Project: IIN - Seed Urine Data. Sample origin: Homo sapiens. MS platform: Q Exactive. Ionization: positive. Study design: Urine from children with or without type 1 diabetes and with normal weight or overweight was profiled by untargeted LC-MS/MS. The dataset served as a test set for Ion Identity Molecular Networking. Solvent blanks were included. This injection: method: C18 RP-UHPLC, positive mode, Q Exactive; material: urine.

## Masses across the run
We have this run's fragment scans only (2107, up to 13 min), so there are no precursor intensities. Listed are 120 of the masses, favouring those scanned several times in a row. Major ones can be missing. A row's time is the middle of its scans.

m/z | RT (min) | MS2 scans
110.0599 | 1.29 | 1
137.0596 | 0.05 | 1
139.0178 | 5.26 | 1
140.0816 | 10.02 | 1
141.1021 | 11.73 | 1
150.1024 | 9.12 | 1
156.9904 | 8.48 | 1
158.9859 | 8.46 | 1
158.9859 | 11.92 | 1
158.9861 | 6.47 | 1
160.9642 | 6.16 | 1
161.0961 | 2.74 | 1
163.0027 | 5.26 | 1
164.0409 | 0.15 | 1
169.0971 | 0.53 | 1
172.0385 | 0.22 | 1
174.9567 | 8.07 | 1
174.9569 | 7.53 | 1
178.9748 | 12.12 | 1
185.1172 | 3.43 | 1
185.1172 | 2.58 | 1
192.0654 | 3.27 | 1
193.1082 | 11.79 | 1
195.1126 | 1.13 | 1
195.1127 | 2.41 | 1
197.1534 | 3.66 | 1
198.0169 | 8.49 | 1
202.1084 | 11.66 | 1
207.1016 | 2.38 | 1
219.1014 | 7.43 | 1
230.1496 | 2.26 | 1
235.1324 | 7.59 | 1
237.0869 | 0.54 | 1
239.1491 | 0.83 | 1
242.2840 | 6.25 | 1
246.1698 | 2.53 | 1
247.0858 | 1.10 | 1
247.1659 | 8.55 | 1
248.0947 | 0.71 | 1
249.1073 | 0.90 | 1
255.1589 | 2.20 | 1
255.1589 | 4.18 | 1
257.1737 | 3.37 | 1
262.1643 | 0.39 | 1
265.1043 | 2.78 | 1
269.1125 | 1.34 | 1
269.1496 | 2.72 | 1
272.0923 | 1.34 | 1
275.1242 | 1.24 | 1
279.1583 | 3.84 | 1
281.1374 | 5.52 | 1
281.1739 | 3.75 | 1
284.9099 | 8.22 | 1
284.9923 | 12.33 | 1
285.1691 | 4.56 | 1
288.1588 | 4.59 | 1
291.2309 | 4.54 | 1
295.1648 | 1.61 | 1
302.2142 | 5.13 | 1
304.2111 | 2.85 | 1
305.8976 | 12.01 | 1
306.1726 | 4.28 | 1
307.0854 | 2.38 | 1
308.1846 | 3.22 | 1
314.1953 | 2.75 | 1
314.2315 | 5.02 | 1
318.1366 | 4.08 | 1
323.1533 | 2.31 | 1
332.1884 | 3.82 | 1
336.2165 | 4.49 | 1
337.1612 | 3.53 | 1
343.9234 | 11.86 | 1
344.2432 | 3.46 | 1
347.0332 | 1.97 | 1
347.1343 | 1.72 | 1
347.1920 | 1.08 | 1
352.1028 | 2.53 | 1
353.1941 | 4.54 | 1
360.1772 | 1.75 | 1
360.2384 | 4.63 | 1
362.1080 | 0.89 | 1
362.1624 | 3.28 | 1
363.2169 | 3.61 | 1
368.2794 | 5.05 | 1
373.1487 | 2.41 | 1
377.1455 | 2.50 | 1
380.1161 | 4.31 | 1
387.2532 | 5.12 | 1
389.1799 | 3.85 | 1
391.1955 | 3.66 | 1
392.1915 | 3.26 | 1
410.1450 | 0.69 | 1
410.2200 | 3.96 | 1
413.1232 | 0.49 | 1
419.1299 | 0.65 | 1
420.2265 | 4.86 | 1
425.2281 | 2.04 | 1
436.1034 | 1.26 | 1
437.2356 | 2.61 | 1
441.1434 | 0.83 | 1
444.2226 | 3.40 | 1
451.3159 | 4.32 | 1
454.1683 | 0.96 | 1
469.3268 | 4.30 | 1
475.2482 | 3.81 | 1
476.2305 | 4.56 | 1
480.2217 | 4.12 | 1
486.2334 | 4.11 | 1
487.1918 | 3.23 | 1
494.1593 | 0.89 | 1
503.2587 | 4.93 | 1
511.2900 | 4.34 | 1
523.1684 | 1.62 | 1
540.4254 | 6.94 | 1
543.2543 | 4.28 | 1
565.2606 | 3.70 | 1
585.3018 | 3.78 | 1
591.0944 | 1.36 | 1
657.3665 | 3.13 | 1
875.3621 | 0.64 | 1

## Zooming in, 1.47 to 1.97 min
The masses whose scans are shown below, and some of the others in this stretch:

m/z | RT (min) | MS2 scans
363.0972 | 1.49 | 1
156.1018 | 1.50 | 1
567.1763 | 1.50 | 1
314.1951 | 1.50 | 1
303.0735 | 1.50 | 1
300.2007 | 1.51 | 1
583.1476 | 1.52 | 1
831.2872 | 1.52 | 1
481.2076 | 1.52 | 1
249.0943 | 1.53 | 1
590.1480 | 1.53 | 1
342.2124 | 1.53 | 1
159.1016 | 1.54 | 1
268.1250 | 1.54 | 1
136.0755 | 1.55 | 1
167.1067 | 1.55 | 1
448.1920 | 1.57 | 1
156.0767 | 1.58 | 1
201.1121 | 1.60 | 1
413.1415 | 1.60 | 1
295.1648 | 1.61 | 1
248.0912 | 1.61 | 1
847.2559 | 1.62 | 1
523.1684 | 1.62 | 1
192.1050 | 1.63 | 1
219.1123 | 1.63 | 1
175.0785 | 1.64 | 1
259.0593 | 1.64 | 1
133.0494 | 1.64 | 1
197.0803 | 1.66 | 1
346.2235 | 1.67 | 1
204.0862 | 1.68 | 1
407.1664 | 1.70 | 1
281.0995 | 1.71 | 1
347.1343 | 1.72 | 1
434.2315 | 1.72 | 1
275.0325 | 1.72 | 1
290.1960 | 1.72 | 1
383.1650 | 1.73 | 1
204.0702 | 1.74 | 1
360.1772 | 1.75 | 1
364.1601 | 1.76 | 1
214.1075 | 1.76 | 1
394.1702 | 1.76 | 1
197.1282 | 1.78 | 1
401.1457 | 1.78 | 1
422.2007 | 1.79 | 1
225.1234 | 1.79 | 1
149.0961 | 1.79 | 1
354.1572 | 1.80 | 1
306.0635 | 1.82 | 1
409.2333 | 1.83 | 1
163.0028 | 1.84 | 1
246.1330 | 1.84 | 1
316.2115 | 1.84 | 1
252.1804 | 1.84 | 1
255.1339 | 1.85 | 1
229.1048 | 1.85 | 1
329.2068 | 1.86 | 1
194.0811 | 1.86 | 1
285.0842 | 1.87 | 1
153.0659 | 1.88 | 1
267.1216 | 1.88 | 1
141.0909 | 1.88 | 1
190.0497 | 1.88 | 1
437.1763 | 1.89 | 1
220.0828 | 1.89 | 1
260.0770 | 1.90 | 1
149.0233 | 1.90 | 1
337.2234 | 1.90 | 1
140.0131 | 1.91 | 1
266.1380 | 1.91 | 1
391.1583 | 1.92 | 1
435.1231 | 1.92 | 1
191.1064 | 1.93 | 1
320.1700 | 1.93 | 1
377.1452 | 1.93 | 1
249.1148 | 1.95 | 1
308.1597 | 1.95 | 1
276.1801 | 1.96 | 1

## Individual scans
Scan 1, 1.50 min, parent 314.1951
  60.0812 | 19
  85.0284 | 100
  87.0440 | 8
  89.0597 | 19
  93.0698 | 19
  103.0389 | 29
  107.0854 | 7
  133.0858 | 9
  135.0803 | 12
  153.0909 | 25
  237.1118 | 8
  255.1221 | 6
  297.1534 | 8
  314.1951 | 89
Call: Lipid: CAR 9:2;O (C16H27NO5, [M+H]+). Only the carbons, unsaturation and extra oxygens of the chain are known.
Fragment ions: 314.1951: C16H28NO5+ precursor; 255.1221: C13H19O5+ loss of C3H9N; 237.1118: C13H17O4+; 153.0909: C9H13O2+; 135.0803: C9H11O+; 133.0858: C6H13O3+; 107.0854: C8H11+; 103.0389: C4H7O3+; 93.0698: C7H9+; 89.0597: C4H9O2+; 87.0440: C4H7O2+; 85.0284: C4H5O2+; 60.0812: C3H10N+

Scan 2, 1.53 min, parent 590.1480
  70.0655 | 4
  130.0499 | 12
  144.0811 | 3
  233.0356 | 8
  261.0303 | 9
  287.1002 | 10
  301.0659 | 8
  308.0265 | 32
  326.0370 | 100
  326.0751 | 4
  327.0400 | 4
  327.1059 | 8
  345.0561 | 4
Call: Small ions: 130.0499 C5H8NO3+. Formula candidates: C22H28N3O16+ 0.08.

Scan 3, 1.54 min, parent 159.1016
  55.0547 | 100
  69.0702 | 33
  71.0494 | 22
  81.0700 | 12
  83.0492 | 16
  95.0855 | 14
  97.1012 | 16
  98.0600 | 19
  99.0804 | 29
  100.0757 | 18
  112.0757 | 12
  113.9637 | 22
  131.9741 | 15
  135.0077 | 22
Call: Likely formula C8H14O3 ([M+H]+, ion C8H15O3+). (p = 0.97).
Fragment ions: 99.0804: C6H11O+ loss of C2H4O2; 97.1012: C7H13+ loss of CH2O3; 95.0855: C7H11+ loss of CH2O2 + H2O; 83.0492: C5H7O+ loss of C3H8O2; 81.0700: C6H9+ loss of C2H6O3; 71.0494: C4H7O+ loss of C4H8O2; 69.0702: C5H9+ loss of C3H6O3; 55.0547: C4H7+

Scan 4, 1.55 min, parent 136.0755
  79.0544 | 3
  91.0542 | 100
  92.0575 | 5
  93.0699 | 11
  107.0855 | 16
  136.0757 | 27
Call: Composition C8H10NO+; not identified further. (p = 1.00).
Fragment ions: 136.0757: C8H10NO+ precursor; 93.0699: C7H9+ loss of HNCO; 91.0542: C7H7+ loss of CH3NO

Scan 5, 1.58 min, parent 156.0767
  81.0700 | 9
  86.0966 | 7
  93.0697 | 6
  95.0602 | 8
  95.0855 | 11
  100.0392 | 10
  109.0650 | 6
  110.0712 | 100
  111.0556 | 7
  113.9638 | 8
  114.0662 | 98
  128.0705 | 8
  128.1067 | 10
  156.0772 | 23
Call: Likely formula C6H9N3O2 ([M+H]+, ion C6H10N3O2+). (p = 0.99).
Fragment ions: 156.0772: C6H10N3O2+ precursor; 114.0662: C4H8N3O+ loss of C2H2O; 111.0556: C5H7N2O+ loss of CH3NO; 110.0712: C5H8N3+ loss of CH2O2; 100.0392: C4H6NO2+ loss of C2H4N2; 95.0602: C5H7N2+ loss of CH3NO2
Chance of each structure for C6H9N3O2 [M+H]+: histidine, NC(Cc1c[nH]cn1)C(=O)O (49%); other (51%)

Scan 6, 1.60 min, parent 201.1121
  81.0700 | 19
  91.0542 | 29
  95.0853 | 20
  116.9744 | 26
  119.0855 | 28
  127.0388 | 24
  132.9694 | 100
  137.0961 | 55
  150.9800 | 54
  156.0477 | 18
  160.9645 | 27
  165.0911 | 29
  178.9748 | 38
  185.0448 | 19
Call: Likely formula C10H16O4 ([M+H]+, ion C10H17O4+). Much of the strong signal is not assigned to this ion.

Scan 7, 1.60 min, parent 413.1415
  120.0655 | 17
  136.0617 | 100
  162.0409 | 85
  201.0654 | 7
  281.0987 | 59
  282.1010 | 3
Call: C15H20N6O8, seen as [M+H]+. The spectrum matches N6-Threonylcarbamoyladenosine, CC(O)C(NC(=O)Nc1ncnc2c1ncn2C1OC(CO)C(O)C1O)C(=O)O (MSI level 2).
Fragment ions: 281.0987: C10H13N6O4+ (piece *n1cnc2c(NC(=O)NC(C(=O)O)C(C)O)ncnc21); 162.0409: C6H4N5O+; 136.0617: C5H6N5+ protonated adenine; 120.0655: C4H10NO3+ (piece *NC(C(=O)O)C(C)O)

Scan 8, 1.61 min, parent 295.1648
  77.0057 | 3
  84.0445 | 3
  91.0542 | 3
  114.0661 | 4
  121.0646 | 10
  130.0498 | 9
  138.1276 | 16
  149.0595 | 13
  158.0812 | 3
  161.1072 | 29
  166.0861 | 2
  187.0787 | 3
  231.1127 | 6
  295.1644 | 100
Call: Composition C15H23N2O4+; not identified further. (p = 0.93).
Fragment ions: 295.1644: C15H23N2O4+ precursor; 231.1127: C13H15N2O2+; 166.0861: C9H12NO2+; 161.1072: C10H13N2+; 158.0812: C7H12NO3+; 149.0595: C9H9O2+; 138.1276: C9H16N+; 130.0498: C5H8NO3+; 121.0646: C8H9O+; 91.0542: C7H7+; 84.0445: C4H6NO+

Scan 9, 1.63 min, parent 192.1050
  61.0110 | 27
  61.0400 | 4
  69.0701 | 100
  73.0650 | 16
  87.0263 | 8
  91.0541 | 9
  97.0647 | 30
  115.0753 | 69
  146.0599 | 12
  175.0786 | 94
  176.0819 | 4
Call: Composition C8H18NO2S+; not identified further. (p = 1.00).
Fragment ions: 175.0786: C8H15O2S+ loss of NH3; 115.0753: C6H11O2+ loss of C2H7NS; 97.0647: C6H9O+; 91.0541: C7H7+; 87.0263: C4H7S+; 73.0650: C4H9O+; 69.0701: C5H9+; 61.0110: C2H5S+

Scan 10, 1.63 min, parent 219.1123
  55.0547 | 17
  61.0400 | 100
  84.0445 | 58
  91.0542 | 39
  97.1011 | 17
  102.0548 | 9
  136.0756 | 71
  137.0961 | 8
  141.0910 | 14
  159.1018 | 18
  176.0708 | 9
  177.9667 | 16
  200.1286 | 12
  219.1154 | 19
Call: Likely formula C12H14N2O2 ([M+H]+, ion C12H15N2O2+). (p = 0.82).
Fragment ions: 219.1154: C12H15N2O2+ precursor; 176.0708: C10H10NO2+ loss of C2H5N; 141.0910: C8H13O2+ loss of C4H2N2; 137.0961: C9H13O+ loss of C3H2N2O; 136.0756: C8H10NO+ loss of C4H5NO; 102.0548: C4H8NO2+; 91.0542: C7H7+; 84.0445: C4H6NO+; 55.0547: C4H7+

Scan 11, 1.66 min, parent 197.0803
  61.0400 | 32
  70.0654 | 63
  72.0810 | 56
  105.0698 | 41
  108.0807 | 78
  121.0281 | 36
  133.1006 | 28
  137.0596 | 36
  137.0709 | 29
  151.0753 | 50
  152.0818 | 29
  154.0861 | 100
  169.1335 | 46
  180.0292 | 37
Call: Precursor loses CH2O2 to 151.0753, C2H4O2 to 137.0596. Small ions: 152.0818 C7H10N3O+, 137.0709 C7H9N2O+, 105.0698 C8H9+.

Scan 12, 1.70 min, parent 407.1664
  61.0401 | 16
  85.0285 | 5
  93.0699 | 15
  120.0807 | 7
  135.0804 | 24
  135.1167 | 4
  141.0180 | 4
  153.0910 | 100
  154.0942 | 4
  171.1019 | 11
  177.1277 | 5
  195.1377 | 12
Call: Small ions: 171.1019 C9H15O3+, 135.0804 C9H11O+, 120.0807 C8H10N+, 93.0699 C7H9+. Formula candidates: C16H27N2O10+ 0.49.

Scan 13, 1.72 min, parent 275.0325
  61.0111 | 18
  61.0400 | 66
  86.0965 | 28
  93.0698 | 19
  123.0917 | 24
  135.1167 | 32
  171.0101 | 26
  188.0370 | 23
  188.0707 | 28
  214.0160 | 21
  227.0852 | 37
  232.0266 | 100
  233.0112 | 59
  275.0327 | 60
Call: Precursor loses HNCO to 232.0266. Small ions: 123.0917 C7H11N2+, 93.0698 C7H9+. Formula candidates: C9H11N2O6S+ 0.28.

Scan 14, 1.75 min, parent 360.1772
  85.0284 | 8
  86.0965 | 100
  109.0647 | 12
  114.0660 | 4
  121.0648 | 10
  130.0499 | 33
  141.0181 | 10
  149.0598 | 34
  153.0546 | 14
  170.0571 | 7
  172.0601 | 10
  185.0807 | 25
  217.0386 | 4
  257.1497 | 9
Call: Likely formula C15H25N3O7 ([M+H]+, ion C15H26N3O7+). (p = 0.93).
Fragment ions: 257.1497: C12H21N2O4+; 185.0807: C9H13O4+; 172.0601: C7H10NO4+; 153.0546: C8H9O3+; 149.0598: C9H9O2+; 141.0181: C6H5O4+; 130.0499: C5H8NO3+; 121.0648: C8H9O+; 109.0647: C7H9O+; 86.0965: C5H12N+; 85.0284: C4H5O2+
Chance of each structure for C15H25N3O7 [M+H]+: CC(=O)NC(CCC(=O)NC(CC(C)C)C(=O)NCC(=O)O)C(=O)O (in silico) (12%); other (88%)

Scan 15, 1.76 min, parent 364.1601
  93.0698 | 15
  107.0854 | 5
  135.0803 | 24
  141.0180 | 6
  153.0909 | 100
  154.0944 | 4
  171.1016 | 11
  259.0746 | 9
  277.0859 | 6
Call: Likely formula C15H22O9 ([M+NH4]+, ion C15H26NO9+). (p = 0.98).
Fragment ions: 171.1016: C9H15O3+; 153.0909: C9H13O2+; 141.0180: C6H5O4+; 135.0803: C9H11O+; 107.0854: C8H11+; 93.0698: C7H9+

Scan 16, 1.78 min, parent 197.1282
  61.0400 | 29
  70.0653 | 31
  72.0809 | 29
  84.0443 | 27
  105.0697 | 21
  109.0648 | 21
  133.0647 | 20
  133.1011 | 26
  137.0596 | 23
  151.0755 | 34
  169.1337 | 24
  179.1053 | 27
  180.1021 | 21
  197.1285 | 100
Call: Ion formula probably C10H17N2O2+. (p = 0.89).
Fragment ions: 197.1285: C10H17N2O2+ precursor; 180.1021: C10H14NO2+ loss of NH3; 169.1337: C9H17N2O+ loss of CO; 151.0755: C9H11O2+ loss of CH6N2; 137.0596: C8H9O2+ loss of C2H8N2; 133.0647: C9H9O+; 109.0648: C7H9O+ loss of C3H8N2O; 105.0697: C8H9+ loss of C2H8N2O2; 84.0443: C4H6NO+; 72.0809: C4H10N+; 70.0653: C4H8N+

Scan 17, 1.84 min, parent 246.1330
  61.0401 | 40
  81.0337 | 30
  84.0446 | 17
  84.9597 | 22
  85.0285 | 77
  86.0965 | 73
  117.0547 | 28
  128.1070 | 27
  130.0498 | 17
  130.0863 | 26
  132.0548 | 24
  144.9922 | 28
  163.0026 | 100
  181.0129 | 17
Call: [M+H]+ of CAR 4:1;O, C11H19NO5 (rule-based lipid annotation). The places of the oxygens and of any double bond are not determined.
Fragment ions: 130.0863: C6H12NO2+; 130.0498: C5H8NO3+; 128.1070: C7H14NO+; 117.0547: C5H9O3+; 86.0965: C5H12N+; 85.0285: C4H5O2+; 84.0446: C4H6NO+; 81.0337: C5H5O+

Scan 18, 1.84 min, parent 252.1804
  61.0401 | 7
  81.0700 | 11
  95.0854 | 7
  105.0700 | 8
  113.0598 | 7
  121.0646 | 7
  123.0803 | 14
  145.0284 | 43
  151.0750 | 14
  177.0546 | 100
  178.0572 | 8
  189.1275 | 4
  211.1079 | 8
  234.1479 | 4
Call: Unknown.

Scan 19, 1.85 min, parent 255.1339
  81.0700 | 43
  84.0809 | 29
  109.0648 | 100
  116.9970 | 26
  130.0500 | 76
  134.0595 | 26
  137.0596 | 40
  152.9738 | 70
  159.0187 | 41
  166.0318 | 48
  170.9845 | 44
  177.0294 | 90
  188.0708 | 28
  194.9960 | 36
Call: Likely formula C12H18N2O4 ([M+H]+, ion C12H19N2O4+). (p = 0.78). Likely class: Carboxylic acids and derivatives.
Fragment ions: 188.0708: C11H10NO2+; 137.0596: C8H9O2+; 134.0595: C8H8NO+; 130.0500: C5H8NO3+; 109.0648: C7H9O+; 84.0809: C5H10N+; 81.0700: C6H9+
Chance of each structure for C12H18N2O4 [M+H]+: CCC=CC=CC(=O)NC(CCC(N)=O)C(=O)O (in silico) (12%); other (88%)

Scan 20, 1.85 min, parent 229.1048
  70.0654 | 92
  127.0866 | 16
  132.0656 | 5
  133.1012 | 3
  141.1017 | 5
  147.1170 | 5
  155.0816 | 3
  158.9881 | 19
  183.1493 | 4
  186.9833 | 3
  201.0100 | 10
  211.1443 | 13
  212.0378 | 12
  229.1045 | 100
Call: Small ions: 127.0866 C6H11N2O+, 70.0654 C4H8N+. Commonly read as 70.0654 (proline immonium), though other structures fit. Formula candidates: C7H13N6O3+ 0.10.

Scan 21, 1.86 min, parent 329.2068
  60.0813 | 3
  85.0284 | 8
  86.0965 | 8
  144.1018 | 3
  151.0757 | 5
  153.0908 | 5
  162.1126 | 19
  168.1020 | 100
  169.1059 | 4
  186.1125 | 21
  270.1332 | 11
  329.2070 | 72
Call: Likely formula C16H28N2O5 ([M+H]+, ion C16H29N2O5+). (p = 0.81).
Fragment ions: 329.2070: C16H29N2O5+ precursor; 270.1332: C13H20NO5+ loss of C3H9N; 186.1125: C9H16NO3+; 168.1020: C9H14NO2+; 162.1126: C7H16NO3+; 153.0908: C9H13O2+; 151.0757: C9H11O2+; 86.0965: C5H12N+; 85.0284: C4H5O2+
Chance of each structure for C16H28N2O5 [M+H]+: C[N+](C)(C)CC(CC(=O)[O-])OC(=O)CCC(=O)N1CCCCC1 (in silico) (18%); other (82%)

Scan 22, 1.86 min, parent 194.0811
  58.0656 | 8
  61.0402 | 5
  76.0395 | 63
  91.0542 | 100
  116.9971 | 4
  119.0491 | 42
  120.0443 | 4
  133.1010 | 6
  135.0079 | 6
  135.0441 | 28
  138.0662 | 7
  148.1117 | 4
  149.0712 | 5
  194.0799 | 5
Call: Likely Phenylacetylglycine, O=C(O)CNC(=O)Cc1ccccc1 (C10H11NO3, [M+H]+). (p = 0.87).
Fragment ions: 194.0799: C10H12NO3+ precursor; 135.0441: C8H7O2+ loss of C2H5NO; 120.0443: C7H6NO+ loss of C3H6O2; 119.0491: C8H7O+ (piece *C(=O)Cc1ccccc1); 91.0542: C7H7+ benzyl/tropylium; 76.0395: C2H6NO2+; 58.0656: C3H8N+
Chance of each structure for C10H11NO3 [M+H]+: Phenylacetylglycine, O=C(O)CNC(=O)Cc1ccccc1 (87%); other (13%)

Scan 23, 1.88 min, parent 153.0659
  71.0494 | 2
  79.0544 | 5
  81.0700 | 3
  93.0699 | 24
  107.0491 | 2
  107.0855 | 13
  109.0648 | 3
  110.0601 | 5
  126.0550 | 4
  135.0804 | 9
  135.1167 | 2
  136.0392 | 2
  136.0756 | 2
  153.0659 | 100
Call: Composition C7H9N2O2+; not identified further.

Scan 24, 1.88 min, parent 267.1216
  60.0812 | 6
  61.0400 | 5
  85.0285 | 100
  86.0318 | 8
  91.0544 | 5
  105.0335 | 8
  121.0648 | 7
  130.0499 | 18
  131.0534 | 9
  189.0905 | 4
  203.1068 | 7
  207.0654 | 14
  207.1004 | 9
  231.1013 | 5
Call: Ion formula probably C14H19O5+. (p = 0.81).
Fragment ions: 231.1013: C14H15O3+ loss of 2 H2O; 207.0654: C11H11O4+ loss of C3H8O; 203.1068: C13H15O2+ loss of CH2O2 + H2O; 189.0905: C12H13O2+ loss of C2H6O3; 121.0648: C8H9O+; 105.0335: C7H5O+; 91.0544: C7H7+; 85.0285: C4H5O2+

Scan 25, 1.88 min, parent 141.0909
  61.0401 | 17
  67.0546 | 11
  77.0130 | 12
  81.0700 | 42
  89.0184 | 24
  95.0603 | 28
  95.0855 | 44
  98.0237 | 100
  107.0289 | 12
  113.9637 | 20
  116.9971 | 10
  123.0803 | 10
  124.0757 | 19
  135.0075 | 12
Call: Likely formula C8H12O2 ([M+H]+, ion C8H13O2+). Much of the strong signal is not assigned to this ion.

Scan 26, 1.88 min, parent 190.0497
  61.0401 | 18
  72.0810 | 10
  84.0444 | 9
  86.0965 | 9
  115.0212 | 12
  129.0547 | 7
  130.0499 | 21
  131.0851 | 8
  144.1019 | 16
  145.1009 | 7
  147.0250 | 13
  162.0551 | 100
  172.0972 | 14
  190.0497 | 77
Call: Likely formula C10H7NO3 ([M+H]+, ion C10H8NO3+).

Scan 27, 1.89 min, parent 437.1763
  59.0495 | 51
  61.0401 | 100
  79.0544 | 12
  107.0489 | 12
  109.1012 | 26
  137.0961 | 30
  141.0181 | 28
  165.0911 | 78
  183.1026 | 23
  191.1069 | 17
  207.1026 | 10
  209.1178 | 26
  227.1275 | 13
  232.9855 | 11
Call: Ion formula probably C17H29N2O11+. (p = 0.51).
Fragment ions: 227.1275: C12H19O4+; 209.1178: C12H17O3+; 207.1026: C12H15O3+; 191.1069: C12H15O2+; 165.0911: C10H13O2+; 141.0181: C6H5O4+; 137.0961: C9H13O+; 109.1012: C8H13+; 107.0489: C7H7O+; 79.0544: C6H7+; 59.0495: C3H7O+

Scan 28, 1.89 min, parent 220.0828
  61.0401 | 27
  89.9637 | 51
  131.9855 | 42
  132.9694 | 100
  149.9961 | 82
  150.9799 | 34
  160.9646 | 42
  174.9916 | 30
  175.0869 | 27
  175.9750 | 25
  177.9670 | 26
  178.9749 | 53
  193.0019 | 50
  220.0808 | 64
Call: No annotation.

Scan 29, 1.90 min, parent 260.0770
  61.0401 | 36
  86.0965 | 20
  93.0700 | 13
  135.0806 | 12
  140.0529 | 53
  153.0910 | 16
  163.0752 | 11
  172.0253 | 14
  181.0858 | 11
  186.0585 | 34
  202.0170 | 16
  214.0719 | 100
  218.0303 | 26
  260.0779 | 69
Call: Precursor loses C3H6 to 218.0303, CH2O2 to 214.0719. Small ions: 86.0965 C5H12N+. Commonly read as 86.0965 (leucine or isoleucine immonium), though other structures fit.

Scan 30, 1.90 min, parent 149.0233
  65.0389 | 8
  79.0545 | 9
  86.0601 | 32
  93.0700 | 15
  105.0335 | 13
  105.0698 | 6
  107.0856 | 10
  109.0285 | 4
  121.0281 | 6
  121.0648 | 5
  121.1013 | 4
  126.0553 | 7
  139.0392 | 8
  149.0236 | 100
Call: Ion formula probably C8H5O3+.

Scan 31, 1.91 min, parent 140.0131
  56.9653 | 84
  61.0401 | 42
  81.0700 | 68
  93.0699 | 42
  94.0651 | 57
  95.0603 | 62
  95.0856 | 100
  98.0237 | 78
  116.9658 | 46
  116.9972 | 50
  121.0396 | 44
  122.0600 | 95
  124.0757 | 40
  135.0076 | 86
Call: Unknown.

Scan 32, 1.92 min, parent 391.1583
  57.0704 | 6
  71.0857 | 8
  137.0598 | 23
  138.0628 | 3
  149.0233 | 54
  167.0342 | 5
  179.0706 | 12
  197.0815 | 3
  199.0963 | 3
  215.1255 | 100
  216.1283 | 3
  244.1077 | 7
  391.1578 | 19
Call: Precursor loses C6H8O6 to 215.1255. Small ions: 71.0857 C5H11+, 57.0704 C4H9+.

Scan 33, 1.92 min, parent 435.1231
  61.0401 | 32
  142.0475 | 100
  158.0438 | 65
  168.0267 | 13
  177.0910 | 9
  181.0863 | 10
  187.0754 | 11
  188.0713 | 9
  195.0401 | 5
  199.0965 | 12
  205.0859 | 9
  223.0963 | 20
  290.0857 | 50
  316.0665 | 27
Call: Likely N6-Threonylcarbamoyladenosine, CC(O)C(NC(=O)Nc1ncnc2c1ncn2C1OC(CO)C(O)C1O)C(=O)O (C15H20N6O8, [M+Na]+). (p = 0.74).
Fragment ions: 199.0965: C10H15O4+; 195.0401: C8H7N2O4+; 188.0713: C11H10NO2+; 181.0863: C10H13O3+; 177.0910: C11H13O2+; 168.0267: C5H7NNaO4+; 142.0475: C4H9NNaO3+
Chance of each structure for C15H20N6O8 [M+Na]+: N6-Threonylcarbamoyladenosine, CC(O)C(NC(=O)Nc1ncnc2c1ncn2C1OC(CO)C(O)C1O)C(=O)O (74%); other (26%)

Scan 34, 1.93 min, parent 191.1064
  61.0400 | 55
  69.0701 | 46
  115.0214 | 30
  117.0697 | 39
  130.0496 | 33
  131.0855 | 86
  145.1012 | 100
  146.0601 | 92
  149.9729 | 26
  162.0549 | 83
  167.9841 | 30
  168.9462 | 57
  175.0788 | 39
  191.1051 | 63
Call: Precursor loses CH2O2 to 145.1012, C2H4O2 to 131.0855. Small ions: 145.1012 C11H13+, 131.0855 C10H11+, 117.0697 C9H9+, 69.0701 C5H9+.

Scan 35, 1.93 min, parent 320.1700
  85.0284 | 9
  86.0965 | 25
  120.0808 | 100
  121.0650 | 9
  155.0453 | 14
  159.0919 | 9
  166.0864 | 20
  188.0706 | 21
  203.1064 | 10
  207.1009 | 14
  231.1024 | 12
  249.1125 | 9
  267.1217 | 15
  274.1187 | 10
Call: Formula candidates: C14H26NO7+ 0.58. Under C14H26NO7+: assigned product ions: 267.1217 C14H19O5+, 249.1125 C14H17O4+, 231.1024 C14H15O3+, 207.1009 C12H15O3+, 203.1064 C13H15O2+, 188.0706 C11H10NO2+, 166.0864 C9H12NO2+, 121.0650 C8H9O+, 85.0284 C4H5O2+.

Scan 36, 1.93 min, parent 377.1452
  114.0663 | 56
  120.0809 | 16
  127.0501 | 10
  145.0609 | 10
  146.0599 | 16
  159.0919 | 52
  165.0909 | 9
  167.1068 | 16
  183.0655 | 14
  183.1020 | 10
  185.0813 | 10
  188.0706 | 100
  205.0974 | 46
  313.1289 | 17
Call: [M+H]+ of C17H20N4O6; probably NC(CC(=O)O)C(=O)NCC(=O)NC(Cc1c[nH]c2ccccc12)C(=O)O or a near isomer. (p = 0.74).
Fragment ions: 313.1289: C16H17N4O3+ loss of CH2O2 + H2O; 205.0974: C11H13N2O2+; 188.0706: C11H10NO2+; 183.1020: C10H15O3+; 183.0655: C9H11O4+; 167.1068: C10H15O2+; 165.0909: C10H13O2+; 159.0919: C10H11N2+; 146.0599: C9H8NO+; 145.0609: C5H9N2O3+; 127.0501: C5H7N2O2+; 120.0809: C8H10N+; 114.0663: C4H8N3O+

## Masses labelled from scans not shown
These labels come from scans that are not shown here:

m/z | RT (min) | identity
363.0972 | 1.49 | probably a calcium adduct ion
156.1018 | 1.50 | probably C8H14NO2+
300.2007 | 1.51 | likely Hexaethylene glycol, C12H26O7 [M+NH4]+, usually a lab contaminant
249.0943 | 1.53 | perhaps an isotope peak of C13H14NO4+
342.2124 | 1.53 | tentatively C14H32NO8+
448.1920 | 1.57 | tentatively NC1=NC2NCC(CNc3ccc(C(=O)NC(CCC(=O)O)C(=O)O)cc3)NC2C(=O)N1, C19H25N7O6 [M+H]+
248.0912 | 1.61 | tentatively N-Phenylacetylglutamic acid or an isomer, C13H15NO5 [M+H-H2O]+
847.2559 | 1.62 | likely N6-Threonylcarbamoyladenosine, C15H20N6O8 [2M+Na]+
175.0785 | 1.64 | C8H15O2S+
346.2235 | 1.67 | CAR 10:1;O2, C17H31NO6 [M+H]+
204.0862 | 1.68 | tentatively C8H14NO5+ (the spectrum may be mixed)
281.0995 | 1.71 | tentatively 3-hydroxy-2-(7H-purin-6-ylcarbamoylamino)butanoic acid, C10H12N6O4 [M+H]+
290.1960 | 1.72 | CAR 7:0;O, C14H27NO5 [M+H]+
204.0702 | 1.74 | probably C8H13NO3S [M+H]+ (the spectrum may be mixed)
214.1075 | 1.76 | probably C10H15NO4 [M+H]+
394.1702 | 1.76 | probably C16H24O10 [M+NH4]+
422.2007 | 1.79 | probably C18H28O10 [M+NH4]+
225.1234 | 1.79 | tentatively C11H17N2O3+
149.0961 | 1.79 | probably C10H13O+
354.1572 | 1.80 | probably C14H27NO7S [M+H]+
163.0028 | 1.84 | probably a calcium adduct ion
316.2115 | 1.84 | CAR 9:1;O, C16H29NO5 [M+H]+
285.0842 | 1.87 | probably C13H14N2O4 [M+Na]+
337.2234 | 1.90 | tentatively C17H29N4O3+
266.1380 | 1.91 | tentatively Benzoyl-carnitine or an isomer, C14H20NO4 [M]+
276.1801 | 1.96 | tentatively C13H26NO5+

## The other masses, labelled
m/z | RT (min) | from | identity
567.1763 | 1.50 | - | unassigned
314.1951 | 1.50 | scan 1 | CAR 9:2;O, C16H27NO5 [M+H]+
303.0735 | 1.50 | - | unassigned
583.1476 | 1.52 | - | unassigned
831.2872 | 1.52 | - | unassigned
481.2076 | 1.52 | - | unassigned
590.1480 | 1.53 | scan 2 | unassigned
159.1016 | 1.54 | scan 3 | probably C8H14O3 [M+H]+
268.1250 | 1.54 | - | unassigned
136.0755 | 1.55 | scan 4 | C8H10NO+
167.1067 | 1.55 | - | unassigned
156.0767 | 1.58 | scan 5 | probably C6H9N3O2 [M+H]+
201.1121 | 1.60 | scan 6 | probably C10H16O4 [M+H]+ (the spectrum may be mixed)
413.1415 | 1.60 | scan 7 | putatively N6-Threonylcarbamoyladenosine, C15H20N6O8 [M+H]+
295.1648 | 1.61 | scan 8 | C15H23N2O4+
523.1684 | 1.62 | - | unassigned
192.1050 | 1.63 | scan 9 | C8H18NO2S+
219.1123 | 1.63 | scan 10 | probably C12H14N2O2 [M+H]+
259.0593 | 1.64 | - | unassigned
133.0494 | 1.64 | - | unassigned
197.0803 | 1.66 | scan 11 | unassigned
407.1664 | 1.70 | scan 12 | unassigned
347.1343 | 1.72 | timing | probably [M+H]+ of the molecule that gives 364.1601 (C15H22O9)
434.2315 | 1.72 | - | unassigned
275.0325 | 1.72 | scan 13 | unassigned
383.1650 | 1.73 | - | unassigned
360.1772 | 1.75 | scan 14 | probably C15H25N3O7 [M+H]+
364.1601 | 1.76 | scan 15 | probably C15H22O9 [M+NH4]+
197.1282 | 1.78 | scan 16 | tentatively C10H17N2O2+
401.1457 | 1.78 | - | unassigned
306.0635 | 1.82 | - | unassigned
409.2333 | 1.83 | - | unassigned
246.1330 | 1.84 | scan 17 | CAR 4:1;O, C11H19NO5 [M+H]+
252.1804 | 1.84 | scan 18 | unassigned
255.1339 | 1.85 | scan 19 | probably C12H18N2O4 [M+H]+
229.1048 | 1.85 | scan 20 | unassigned
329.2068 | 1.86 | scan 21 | probably C16H28N2O5 [M+H]+
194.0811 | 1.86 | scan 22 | likely Phenylacetylglycine, C10H11NO3 [M+H]+
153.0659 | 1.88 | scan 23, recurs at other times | probably C7H9N2O2+ (perhaps background, or a peak's tail)
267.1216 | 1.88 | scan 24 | tentatively C14H19O5+
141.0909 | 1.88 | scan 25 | probably C8H12O2 [M+H]+ (the spectrum may be mixed)
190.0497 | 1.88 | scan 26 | probably C10H7NO3 [M+H]+
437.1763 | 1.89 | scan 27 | tentatively C17H29N2O11+
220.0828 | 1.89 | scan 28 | unassigned
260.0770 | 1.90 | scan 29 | unassigned
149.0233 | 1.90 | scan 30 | tentatively C8H5O3+
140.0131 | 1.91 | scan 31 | unassigned
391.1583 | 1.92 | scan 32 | unassigned
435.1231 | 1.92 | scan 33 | likely N6-Threonylcarbamoyladenosine, C15H20N6O8 [M+Na]+
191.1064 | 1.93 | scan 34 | unassigned
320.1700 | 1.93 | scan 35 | unassigned
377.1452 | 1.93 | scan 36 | likely NC(CC(=O)O)C(=O)NCC(=O)NC(Cc1c[nH]c2ccccc12)C(=O)O or an isomer, C17H20N4O6 [M+H]+
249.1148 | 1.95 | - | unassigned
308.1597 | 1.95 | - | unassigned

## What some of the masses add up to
- At 1.76 min, 2 masses probably come from one molecule, C15H22O9: 364.1601 [M+NH4]+ and 347.1343 [M+H]+.